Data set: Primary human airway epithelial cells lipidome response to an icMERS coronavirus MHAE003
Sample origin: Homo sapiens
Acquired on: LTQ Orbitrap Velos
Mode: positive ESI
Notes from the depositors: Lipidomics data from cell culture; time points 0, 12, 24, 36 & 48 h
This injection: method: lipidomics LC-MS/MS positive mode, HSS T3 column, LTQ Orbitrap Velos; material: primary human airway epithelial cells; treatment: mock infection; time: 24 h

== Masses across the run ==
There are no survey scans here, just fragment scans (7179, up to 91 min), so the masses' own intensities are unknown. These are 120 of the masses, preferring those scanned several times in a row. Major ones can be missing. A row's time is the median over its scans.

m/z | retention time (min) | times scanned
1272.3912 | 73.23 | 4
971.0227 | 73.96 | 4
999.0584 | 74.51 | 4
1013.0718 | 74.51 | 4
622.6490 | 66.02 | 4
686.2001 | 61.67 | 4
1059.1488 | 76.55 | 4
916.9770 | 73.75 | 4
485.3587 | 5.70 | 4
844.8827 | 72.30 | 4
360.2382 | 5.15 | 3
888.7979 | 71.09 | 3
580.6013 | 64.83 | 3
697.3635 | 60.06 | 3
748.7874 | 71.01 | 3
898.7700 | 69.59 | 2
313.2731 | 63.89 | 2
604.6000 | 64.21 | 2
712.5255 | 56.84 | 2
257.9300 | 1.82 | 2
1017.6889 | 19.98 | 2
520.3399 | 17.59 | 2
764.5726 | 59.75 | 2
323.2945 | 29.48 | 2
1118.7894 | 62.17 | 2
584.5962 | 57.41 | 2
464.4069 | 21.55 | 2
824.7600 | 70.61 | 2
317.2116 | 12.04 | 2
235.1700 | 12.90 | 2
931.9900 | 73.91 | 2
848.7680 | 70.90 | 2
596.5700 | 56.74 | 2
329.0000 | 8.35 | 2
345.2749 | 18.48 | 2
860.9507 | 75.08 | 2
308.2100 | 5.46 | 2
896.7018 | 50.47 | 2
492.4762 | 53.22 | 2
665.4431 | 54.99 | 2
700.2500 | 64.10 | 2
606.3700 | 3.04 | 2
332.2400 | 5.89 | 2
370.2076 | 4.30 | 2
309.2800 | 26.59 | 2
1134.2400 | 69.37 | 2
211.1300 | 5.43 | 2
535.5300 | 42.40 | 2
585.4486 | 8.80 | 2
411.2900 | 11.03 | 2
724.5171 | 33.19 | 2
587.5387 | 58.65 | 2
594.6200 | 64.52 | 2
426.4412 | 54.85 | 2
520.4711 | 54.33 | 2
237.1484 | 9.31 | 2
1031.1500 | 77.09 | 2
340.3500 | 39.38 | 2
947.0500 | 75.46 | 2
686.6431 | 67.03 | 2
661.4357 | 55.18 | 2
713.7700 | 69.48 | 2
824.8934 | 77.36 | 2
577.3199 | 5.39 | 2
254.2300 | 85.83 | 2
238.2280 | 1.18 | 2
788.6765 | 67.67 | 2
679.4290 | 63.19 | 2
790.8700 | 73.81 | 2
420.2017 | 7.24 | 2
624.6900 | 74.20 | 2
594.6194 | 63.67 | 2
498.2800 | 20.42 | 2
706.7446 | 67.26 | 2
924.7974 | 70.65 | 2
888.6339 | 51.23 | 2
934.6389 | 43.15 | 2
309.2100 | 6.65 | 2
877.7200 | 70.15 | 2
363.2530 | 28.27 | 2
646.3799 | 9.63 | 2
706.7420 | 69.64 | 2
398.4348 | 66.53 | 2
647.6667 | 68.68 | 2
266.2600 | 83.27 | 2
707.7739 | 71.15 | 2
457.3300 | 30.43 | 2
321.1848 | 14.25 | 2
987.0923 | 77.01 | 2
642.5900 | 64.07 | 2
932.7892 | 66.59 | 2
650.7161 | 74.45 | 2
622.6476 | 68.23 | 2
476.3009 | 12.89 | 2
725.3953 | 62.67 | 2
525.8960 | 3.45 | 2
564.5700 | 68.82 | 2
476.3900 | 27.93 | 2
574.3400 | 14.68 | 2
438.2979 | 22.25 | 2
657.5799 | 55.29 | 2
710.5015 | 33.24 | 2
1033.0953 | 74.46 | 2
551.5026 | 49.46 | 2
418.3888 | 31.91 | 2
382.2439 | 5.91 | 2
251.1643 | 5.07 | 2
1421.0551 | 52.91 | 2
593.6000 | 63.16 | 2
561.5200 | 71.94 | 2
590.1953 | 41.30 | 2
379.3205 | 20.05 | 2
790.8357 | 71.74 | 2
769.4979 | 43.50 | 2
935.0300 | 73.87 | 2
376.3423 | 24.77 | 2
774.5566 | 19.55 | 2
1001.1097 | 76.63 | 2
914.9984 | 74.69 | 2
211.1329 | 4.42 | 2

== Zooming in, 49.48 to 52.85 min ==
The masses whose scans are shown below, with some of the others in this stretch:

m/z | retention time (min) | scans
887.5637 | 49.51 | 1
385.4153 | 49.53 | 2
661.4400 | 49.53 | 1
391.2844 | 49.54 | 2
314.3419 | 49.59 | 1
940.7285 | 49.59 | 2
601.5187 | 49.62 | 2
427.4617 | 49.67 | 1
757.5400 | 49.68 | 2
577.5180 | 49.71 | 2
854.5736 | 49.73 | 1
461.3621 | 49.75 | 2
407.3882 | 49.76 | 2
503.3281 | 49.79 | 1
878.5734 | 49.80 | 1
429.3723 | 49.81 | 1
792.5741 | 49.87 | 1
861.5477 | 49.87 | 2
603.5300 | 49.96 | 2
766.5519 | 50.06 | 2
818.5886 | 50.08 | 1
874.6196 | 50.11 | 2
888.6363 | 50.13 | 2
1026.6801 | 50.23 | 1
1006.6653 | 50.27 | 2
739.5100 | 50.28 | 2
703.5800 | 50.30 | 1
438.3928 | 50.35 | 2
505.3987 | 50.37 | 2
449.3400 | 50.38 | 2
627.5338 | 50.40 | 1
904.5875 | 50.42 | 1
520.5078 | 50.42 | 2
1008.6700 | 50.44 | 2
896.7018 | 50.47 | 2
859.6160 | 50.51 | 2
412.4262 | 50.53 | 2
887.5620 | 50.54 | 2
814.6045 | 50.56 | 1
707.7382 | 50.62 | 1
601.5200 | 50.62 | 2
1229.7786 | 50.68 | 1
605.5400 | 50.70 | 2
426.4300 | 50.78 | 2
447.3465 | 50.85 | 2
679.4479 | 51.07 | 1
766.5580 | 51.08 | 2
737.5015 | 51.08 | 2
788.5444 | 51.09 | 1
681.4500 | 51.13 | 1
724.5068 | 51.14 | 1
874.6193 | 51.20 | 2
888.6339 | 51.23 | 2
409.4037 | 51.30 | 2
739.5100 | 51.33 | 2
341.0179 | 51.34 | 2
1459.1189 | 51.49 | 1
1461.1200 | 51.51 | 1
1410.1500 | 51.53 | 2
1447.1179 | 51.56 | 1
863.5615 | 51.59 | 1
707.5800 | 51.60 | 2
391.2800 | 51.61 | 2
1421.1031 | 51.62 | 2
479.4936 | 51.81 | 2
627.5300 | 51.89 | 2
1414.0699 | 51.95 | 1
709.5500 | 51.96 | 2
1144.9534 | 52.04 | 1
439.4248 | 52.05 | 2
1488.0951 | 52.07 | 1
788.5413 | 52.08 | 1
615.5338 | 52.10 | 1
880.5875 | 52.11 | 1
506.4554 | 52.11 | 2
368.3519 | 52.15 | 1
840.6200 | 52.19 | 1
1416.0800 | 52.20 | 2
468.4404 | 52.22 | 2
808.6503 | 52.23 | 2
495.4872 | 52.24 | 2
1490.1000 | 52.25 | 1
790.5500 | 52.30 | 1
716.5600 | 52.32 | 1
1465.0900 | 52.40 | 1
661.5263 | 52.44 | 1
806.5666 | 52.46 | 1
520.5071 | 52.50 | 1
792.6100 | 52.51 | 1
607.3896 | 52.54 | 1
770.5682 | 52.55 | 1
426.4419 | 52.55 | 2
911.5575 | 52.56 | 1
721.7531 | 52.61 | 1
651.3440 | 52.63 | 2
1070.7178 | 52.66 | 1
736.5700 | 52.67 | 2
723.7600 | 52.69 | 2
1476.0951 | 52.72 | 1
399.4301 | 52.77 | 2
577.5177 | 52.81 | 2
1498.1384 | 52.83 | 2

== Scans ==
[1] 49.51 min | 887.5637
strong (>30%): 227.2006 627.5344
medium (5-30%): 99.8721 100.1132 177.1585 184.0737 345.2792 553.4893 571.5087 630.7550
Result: Likely the lipid PI 38:4 (C47H83O13P, [M+H]+).
Assigned peaks: 627.5344: C41H71O4+; 571.5087: C38H67O3+; 345.2792: C23H37O2+; 227.2006: C14H27O2+

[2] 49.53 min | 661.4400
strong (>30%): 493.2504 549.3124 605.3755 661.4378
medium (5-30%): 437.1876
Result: Mass differences fit C4H8 to 605.3755. Formula candidates: C42H62O4P+ 0.09.

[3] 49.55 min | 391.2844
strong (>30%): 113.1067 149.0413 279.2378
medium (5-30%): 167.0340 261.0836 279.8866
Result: Tentative composition C24H39O4+. This scan alone may not settle the call. Some main peaks are unassigned, so the spectrum may be mixed.

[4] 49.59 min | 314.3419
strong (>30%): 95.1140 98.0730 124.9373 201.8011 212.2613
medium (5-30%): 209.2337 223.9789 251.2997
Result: Tentative composition C20H44NO+. This scan alone may not settle the call. Some main peaks are unassigned, so the spectrum may be mixed.

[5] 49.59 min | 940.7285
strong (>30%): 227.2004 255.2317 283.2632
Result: [M+NH4]+ of C50H98O14; a weak lead is CCCCCCCCCCCCCCCC(=O)OCCOCCOCCOCCOCCOCCOCCOCCOCCOCCOCCOC(=O)CCCCCCCCCCC or something close to it. Likely class: Glycerolipids.
Assigned peaks: 283.2632: C18H35O2+; 255.2317: C16H31O2+; 227.2004: C14H27O2+

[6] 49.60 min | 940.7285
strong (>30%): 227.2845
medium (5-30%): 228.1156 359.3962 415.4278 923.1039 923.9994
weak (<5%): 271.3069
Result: Composition C50H102NO14+; not identified further. This scan alone may not settle the call. Some main peaks are unassigned, so the spectrum may be mixed.

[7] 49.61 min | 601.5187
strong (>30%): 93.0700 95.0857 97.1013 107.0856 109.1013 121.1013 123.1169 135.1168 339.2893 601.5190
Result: C39H69O4+; most likely C39H70O5 as [M+H-H2O]+. No structure assigned.
Assigned peaks: 601.5190: C39H69O4+ (precursor); 339.2893: C21H39O3+; 135.1168: C10H15+; 123.1169: C9H15+; 121.1013: C9H13+; 109.1013: C8H13+; 107.0856: C8H11+; 97.1013: C7H13+; 95.0857: C7H11+; 93.0700: C7H9+

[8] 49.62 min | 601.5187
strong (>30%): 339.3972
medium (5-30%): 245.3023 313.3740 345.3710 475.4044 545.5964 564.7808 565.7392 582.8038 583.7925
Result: C39H69O4+; most likely C39H70O5 as [M+H-H2O]+. No structure assigned. This scan alone may not settle the call.
Assigned peaks: 339.3972: C24H51+

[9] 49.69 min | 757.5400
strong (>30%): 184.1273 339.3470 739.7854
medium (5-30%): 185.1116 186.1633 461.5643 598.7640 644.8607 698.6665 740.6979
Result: Tentative composition C42H78O9P+. This scan alone may not settle the call. Some main peaks are unassigned, so the spectrum may be mixed.

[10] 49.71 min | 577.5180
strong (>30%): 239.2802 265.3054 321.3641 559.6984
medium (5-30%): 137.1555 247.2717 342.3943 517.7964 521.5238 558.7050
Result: Tentative composition C37H69O4+.

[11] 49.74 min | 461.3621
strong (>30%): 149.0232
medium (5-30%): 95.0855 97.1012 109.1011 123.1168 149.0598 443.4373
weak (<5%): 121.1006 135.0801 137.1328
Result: C29H49O4+; most likely C29H48O4 as [M+H]+. No structure assigned. Likely class: Benzene and substituted derivatives.
Assigned peaks: 149.0598: C9H9O2+; 149.0232: C8H5O3+; 137.1328: C10H17+; 135.0801: C9H11O+; 123.1168: C9H15+; 121.1006: C9H13+; 109.1011: C8H13+; 97.1012: C7H13+; 95.0855: C7H11+
Candidates for C29H48O4 [M+H]+, with the chance of each: 0.19 1-O-decyl 2-O-undecyl benzene-1,2-dicarboxylate, CCCCCCCCCCCOC(=O)c1ccccc1C(=O)OCCCCCCCCCC; 0.07 2-henicosoxycarbonylbenzoic acid, CCCCCCCCCCCCCCCCCCCCCOC(=O)c1ccccc1C(=O)O; 0.03 1-O-decyl 2-O-(9-methyldecyl) benzene-1,2-dicarboxylate, CCCCCCCCCCOC(=O)c1ccccc1C(=O)OCCCCCCCCC(C)C; 0.71 not listed

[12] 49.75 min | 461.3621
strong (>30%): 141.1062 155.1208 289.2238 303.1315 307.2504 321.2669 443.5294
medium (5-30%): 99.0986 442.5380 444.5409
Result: Composition C29H49O4+; not identified further. This scan alone may not settle the call. Some main peaks are unassigned, so the spectrum may be mixed.

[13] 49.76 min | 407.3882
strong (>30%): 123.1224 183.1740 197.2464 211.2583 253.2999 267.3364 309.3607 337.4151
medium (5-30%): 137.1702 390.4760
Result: Composition C27H51O2+; not identified further. This scan alone may not settle the call. Some main peaks are unassigned, so the spectrum may be mixed.

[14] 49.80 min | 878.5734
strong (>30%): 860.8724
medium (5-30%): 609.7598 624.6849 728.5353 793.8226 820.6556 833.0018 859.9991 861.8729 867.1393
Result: Tentative composition C45H85NO13P+. Some main peaks are unassigned, so the spectrum may be mixed.

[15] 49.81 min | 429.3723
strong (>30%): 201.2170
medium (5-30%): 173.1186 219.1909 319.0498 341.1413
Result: Tentative composition C29H49O2+. This scan alone may not settle the call.

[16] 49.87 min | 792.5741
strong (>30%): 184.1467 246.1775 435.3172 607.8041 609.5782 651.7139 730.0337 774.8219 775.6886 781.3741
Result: Tentative composition C42H83NO10P+. Some main peaks are unassigned, so the spectrum may be mixed.

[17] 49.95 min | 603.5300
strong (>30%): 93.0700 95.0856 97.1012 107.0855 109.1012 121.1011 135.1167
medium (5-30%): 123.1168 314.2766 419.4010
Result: By mass alone: 135.1167 C10H15+, 123.1168 C9H15+, 121.1011 C9H13+, 109.1012 C8H13+, 107.0855 C8H11+, 97.1012 C7H13+, 95.0856 C7H11+, 93.0700 C7H9+. Formula candidates: C34H71N2O6+ 0.16. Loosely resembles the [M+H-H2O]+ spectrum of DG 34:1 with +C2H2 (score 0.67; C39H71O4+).

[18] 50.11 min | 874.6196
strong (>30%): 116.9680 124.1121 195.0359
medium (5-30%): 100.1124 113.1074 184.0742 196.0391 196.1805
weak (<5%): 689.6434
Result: By mass alone: 124.1121 C8H14N+, 113.1074 C6H13N2+, 100.1124 C6H14N+.

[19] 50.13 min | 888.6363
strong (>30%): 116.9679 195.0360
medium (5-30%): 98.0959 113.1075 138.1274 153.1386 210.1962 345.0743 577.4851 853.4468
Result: By mass alone: 153.1386 C9H17N2+, 138.1274 C9H16N+, 113.1075 C6H13N2+, 98.0959 C6H12N+.

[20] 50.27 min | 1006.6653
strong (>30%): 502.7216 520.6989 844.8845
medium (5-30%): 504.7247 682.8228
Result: Composition C52H96NO17+; not identified further. This scan alone may not settle the call. Some main peaks are unassigned, so the spectrum may be mixed.

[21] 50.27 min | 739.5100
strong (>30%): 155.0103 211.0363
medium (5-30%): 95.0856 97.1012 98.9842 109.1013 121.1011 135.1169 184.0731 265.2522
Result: By mass alone: 135.1169 C10H15+, 121.1011 C9H13+, 109.1013 C8H13+, 97.1012 C7H13+, 95.0856 C7H11+. Formula candidates: C38H76O11P+ 0.13.

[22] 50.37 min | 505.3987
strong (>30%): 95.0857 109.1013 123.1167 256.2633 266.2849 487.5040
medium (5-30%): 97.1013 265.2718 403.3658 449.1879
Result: By mass alone: 123.1167 C9H15+, 109.1013 C8H13+, 97.1013 C7H13+, 95.0857 C7H11+. Formula candidates: C30H53N2O4+ 0.27.

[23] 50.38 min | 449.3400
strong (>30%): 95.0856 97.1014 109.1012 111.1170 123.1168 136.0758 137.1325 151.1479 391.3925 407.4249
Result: By mass alone: 151.1479 C11H19+, 137.1325 C10H17+, 123.1168 C9H15+, 111.1170 C8H15+, 109.1012 C8H13+, 97.1014 C7H13+, 95.0856 C7H11+. Formula candidates: C31H45O2+ 0.26.

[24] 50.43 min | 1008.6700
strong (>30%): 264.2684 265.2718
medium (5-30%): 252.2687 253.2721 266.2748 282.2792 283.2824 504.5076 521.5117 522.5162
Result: C52H96NO17+; most likely C52H97NO18 as [M+H-H2O]+. No structure assigned. What was isolated is the M+2 isotope of that ion.

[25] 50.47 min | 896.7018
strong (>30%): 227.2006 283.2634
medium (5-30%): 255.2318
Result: Likely CCCCCCCCCCCCCCCC(=O)OCCOCCOCCOCCOCCOCCOCCOCCOCCOCCOC(=O)CCCCCCCCCCC or a close isomer (C48H94O13, [M+NH4]+). Likely class: Glycerolipids.
Assigned peaks: 283.2634: C18H35O2+; 255.2318: C16H31O2+; 227.2006: C14H27O2+

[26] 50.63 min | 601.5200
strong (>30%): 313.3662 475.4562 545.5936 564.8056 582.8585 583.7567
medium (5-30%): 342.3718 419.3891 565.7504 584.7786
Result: Composition C39H69O4+; not identified further. This scan alone may not settle the call. Some main peaks are unassigned, so the spectrum may be mixed.

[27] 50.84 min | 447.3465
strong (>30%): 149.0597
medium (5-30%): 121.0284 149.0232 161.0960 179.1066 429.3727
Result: Tentative composition C28H47O4+.
Assigned peaks: 179.1066: C11H15O2+; 161.0960: C11H13O+; 149.0597: C9H9O2+; 149.0232: C8H5O3+; 121.0284: C7H5O2+

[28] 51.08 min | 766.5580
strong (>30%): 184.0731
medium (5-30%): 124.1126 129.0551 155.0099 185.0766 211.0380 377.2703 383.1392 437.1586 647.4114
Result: Tentative composition C40H81NO10P+. Likely class: Glycerophospholipids.
Assigned peaks: 377.2703: C23H37O4+; 184.0731: C5H15NO4P+; 155.0099: C3H8O5P+; 129.0551: C6H9O3+; 124.1126: C8H14N+

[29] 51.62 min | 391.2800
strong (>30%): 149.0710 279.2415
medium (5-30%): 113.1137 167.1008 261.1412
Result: Formula candidates: C19H39N2O6+ 0.15.

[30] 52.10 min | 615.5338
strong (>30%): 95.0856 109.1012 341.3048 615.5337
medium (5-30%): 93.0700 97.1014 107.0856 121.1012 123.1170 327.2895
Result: Tentative composition C40H71O4+. Likely class: Glycerolipids.
Assigned peaks: 615.5337: C40H71O4+ (precursor); 341.3048: C21H41O3+; 327.2895: C20H39O3+; 123.1170: C9H15+; 121.1012: C9H13+; 109.1012: C8H13+; 107.0856: C8H11+; 97.1014: C7H13+; 95.0856: C7H11+; 93.0700: C7H9+

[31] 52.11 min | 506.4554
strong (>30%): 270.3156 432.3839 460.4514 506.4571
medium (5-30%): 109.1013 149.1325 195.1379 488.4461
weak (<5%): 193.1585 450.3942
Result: C32H60NO3+; most likely C32H59NO3 as [M+H]+. No structure assigned.
Assigned peaks: 506.4571: C32H60NO3+ (precursor); 488.4461: C32H58NO2+; 460.4514: C31H58NO+; 450.3942: C28H52NO3+; 432.3839: C28H50NO2+; 270.3156: C18H40N+; 195.1379: C12H19O2+; 193.1585: C13H21O+; 149.1325: C11H17+; 109.1013: C8H13+

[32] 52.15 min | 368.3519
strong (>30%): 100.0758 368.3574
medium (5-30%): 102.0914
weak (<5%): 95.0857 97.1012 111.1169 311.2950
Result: Formula candidates: C23H46NO2+ 0.90. Top candidate: [M+H]+ of C23H45NO2. Assuming C23H46NO2+: fragment formulas: 311.2950 C20H39O2+, 111.1169 C8H15+, 102.0914 C5H12NO+, 100.0758 C5H10NO+, 97.1012 C7H13+, 95.0857 C7H11+.

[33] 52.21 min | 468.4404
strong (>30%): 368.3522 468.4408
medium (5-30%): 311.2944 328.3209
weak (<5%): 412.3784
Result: Likely CCCCCCCCCCCCCCCCCC(=O)OCCN1C(C)(C)CC(O)CC1(C)C or a close isomer (C29H57NO3, [M+H]+). Likely class: Fatty Acyls.
Assigned peaks: 468.4408: C29H58NO3+ (precursor); 412.3784: C25H50NO3+; 368.3522: C23H46NO2+; 328.3209: C20H42NO2+; 311.2944: C20H39O2+

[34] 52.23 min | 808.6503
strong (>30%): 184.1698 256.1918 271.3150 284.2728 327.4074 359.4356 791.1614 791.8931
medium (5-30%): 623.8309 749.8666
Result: Composition C44H90NO11+; not identified further. This scan alone may not settle the call. Some main peaks are unassigned, so the spectrum may be mixed.

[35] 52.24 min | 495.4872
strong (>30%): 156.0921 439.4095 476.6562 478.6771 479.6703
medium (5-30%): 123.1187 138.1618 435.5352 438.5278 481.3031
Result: Composition C31H63N2O2+; not identified further. This scan alone may not settle the call. Some main peaks are unassigned, so the spectrum may be mixed.

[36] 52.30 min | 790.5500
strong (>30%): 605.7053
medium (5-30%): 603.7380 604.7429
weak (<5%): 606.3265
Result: Tentative composition C42H79NO10P+. What was isolated is the M+2 isotope of that ion.

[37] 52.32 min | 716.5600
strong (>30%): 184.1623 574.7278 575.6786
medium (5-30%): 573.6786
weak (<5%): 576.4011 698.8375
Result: Tentative composition C40H79NO7P+. This scan alone may not settle the call. Some main peaks are unassigned, so the spectrum may be mixed.

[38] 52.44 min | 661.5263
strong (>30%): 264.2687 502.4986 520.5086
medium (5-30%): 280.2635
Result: Likely the lipid PE-Cer 34:1;O2 (C36H73N2O6P, [M+H]+).
Assigned peaks: 520.5086: C34H66NO2+; 502.4986: C34H64NO+; 280.2635: C18H34NO+; 264.2687: C18H34N+

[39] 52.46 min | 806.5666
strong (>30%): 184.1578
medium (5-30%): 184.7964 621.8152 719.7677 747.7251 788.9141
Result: Composition C46H81NO8P+; not identified further. This scan alone may not settle the call. Some main peaks are unassigned, so the spectrum may be mixed.

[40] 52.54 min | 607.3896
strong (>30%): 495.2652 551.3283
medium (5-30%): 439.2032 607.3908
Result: C38H56O4P+; most likely C38H55O4P as [M+H]+. No structure assigned.
Assigned peaks: 607.3908: C38H56O4P+ (precursor); 551.3283: C34H48O4P+; 495.2652: C30H40O4P+; 439.2032: C26H32O4P+
Candidates for C38H55O4P [M+H]+, with the chance of each: 0.16 CC(C)(C)c1ccc(OP(=O)(Oc2ccc(C(C)(C)C)cc2C(C)(C)C)Oc2ccc(C(C)(C)C)cc2C(C)(C)C)cc1 (in silico); 0.04 (2-tert-butylphenyl) bis(2,4-ditert-butylphenyl) phosphate, CC(C)(C)c1ccc(OP(=O)(Oc2ccccc2C(C)(C)C)Oc2ccc(C(C)(C)C)cc2C(C)(C)C)c(C(C)(C)C)c1; 0.80 not listed

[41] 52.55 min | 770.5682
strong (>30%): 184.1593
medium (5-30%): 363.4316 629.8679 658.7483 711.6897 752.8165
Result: Tentative composition C43H81NO8P+. Some main peaks are unassigned, so the spectrum may be mixed.

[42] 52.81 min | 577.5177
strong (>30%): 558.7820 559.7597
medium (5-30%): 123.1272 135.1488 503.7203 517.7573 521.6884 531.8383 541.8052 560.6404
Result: Composition C37H69O4+; not identified further. This scan alone may not settle the call.

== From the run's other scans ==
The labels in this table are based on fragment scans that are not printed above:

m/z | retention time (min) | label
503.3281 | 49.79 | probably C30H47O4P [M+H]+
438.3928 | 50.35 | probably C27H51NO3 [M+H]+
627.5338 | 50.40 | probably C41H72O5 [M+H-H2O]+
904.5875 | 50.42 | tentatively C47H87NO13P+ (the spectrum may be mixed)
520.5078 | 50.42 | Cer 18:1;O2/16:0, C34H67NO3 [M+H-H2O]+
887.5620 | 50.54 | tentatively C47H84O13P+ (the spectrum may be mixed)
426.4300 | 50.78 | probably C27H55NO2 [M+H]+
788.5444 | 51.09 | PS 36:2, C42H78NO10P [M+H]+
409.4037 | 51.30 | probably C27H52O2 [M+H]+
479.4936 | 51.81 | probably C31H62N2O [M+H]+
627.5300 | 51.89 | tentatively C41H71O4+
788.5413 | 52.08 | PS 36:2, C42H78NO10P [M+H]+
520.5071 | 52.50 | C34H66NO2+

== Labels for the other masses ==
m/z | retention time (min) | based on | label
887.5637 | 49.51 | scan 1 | likely PI 38:4, C47H83O13P [M+H]+
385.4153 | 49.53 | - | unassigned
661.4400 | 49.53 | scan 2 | unassigned
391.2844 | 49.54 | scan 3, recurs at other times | tentatively C24H39O4+ (the spectrum may be mixed) (perhaps background, or a peak's tail)
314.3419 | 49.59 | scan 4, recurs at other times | tentatively C20H44NO+ (the spectrum may be mixed) (perhaps background, or a peak's tail)
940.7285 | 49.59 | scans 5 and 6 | tentatively CCCCCCCCCCCCCCCC(=O)OCCOCCOCCOCCOCCOCCOCCOCCOCCOCCOCCOC(=O)CCCCCCCCCCC or an isomer, C50H98O14 [M+NH4]+, usually a lab contaminant
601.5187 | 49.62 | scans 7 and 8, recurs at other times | probably C39H70O5 [M+H-H2O]+ (perhaps background, or a peak's tail)
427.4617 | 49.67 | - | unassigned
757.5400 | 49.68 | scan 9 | tentatively C42H78O9P+ (the spectrum may be mixed)
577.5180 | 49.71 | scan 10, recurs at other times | tentatively C37H69O4+ (perhaps background, or a peak's tail)
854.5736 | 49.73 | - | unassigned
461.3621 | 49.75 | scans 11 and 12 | probably C29H48O4 [M+H]+
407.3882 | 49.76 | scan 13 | probably C27H51O2+ (the spectrum may be mixed)
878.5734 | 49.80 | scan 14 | tentatively C45H85NO13P+ (the spectrum may be mixed)
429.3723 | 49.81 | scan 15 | tentatively C29H49O2+
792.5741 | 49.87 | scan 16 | tentatively C42H83NO10P+ (the spectrum may be mixed)
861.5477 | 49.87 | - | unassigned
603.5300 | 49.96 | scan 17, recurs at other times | unassigned (perhaps background, or a peak's tail)
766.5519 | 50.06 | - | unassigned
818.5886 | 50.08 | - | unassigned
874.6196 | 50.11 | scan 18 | unassigned
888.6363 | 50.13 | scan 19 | unassigned
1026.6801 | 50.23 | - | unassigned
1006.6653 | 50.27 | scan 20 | probably C52H96NO17+ (the spectrum may be mixed)
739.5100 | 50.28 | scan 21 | unassigned
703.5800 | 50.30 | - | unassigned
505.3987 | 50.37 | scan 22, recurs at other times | unassigned (perhaps background, or a peak's tail)
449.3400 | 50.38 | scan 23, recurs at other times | unassigned (perhaps background, or a peak's tail)
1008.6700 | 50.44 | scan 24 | perhaps an isotope peak of C52H96NO17+
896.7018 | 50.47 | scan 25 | likely CCCCCCCCCCCCCCCC(=O)OCCOCCOCCOCCOCCOCCOCCOCCOCCOCCOC(=O)CCCCCCCCCCC or an isomer, C48H94O13 [M+NH4]+, usually a lab contaminant
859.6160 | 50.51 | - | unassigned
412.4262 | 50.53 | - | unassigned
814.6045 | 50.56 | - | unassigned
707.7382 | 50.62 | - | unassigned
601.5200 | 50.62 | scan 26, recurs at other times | probably C39H69O4+ (the spectrum may be mixed) (perhaps background, or a peak's tail)
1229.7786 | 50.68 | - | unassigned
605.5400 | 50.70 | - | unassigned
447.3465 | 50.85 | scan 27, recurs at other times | tentatively C28H47O4+ (perhaps background, or a peak's tail)
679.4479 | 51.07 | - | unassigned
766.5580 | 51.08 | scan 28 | tentatively C40H81NO10P+
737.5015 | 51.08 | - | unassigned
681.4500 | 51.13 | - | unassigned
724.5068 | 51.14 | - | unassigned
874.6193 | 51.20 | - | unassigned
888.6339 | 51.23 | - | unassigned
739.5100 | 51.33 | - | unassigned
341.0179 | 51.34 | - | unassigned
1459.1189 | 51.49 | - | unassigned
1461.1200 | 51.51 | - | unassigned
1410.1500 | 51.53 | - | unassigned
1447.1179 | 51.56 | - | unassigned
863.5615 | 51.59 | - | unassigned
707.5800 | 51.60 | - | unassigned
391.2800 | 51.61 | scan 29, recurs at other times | unassigned (perhaps background, or a peak's tail)
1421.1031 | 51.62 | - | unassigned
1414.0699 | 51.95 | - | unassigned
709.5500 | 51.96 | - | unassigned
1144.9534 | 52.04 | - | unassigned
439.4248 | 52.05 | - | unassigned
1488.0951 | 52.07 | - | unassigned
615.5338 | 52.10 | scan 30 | tentatively C40H71O4+
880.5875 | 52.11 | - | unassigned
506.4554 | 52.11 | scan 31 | probably C32H59NO3 [M+H]+
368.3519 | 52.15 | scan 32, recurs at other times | unassigned (perhaps background, or a peak's tail)
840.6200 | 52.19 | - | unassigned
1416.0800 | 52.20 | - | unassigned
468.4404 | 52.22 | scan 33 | likely CCCCCCCCCCCCCCCCCC(=O)OCCN1C(C)(C)CC(O)CC1(C)C or an isomer, C29H57NO3 [M+H]+, usually a lab contaminant
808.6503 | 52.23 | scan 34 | probably C44H90NO11+ (the spectrum may be mixed)
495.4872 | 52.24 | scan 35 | probably C31H63N2O2+ (the spectrum may be mixed)
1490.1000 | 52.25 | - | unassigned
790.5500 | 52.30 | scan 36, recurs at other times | perhaps an isotope peak of C42H79NO10P+ (perhaps background, or a peak's tail)
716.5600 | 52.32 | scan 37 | tentatively C40H79NO7P+ (the spectrum may be mixed)
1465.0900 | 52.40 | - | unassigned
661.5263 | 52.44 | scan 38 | likely PE-Cer 34:1;O2, C36H73N2O6P [M+H]+
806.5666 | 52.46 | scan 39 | probably C46H81NO8P+ (the spectrum may be mixed)
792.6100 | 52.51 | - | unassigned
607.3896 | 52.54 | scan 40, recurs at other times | probably C38H55O4P [M+H]+ (perhaps background, or a peak's tail)
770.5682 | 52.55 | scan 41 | tentatively C43H81NO8P+ (the spectrum may be mixed)
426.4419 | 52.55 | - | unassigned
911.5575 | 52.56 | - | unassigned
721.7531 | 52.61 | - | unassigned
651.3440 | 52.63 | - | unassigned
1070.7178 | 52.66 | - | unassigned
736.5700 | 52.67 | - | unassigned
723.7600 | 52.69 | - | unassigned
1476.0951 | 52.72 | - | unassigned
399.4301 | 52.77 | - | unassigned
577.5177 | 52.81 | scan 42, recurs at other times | probably C37H69O4+ (perhaps background, or a peak's tail)
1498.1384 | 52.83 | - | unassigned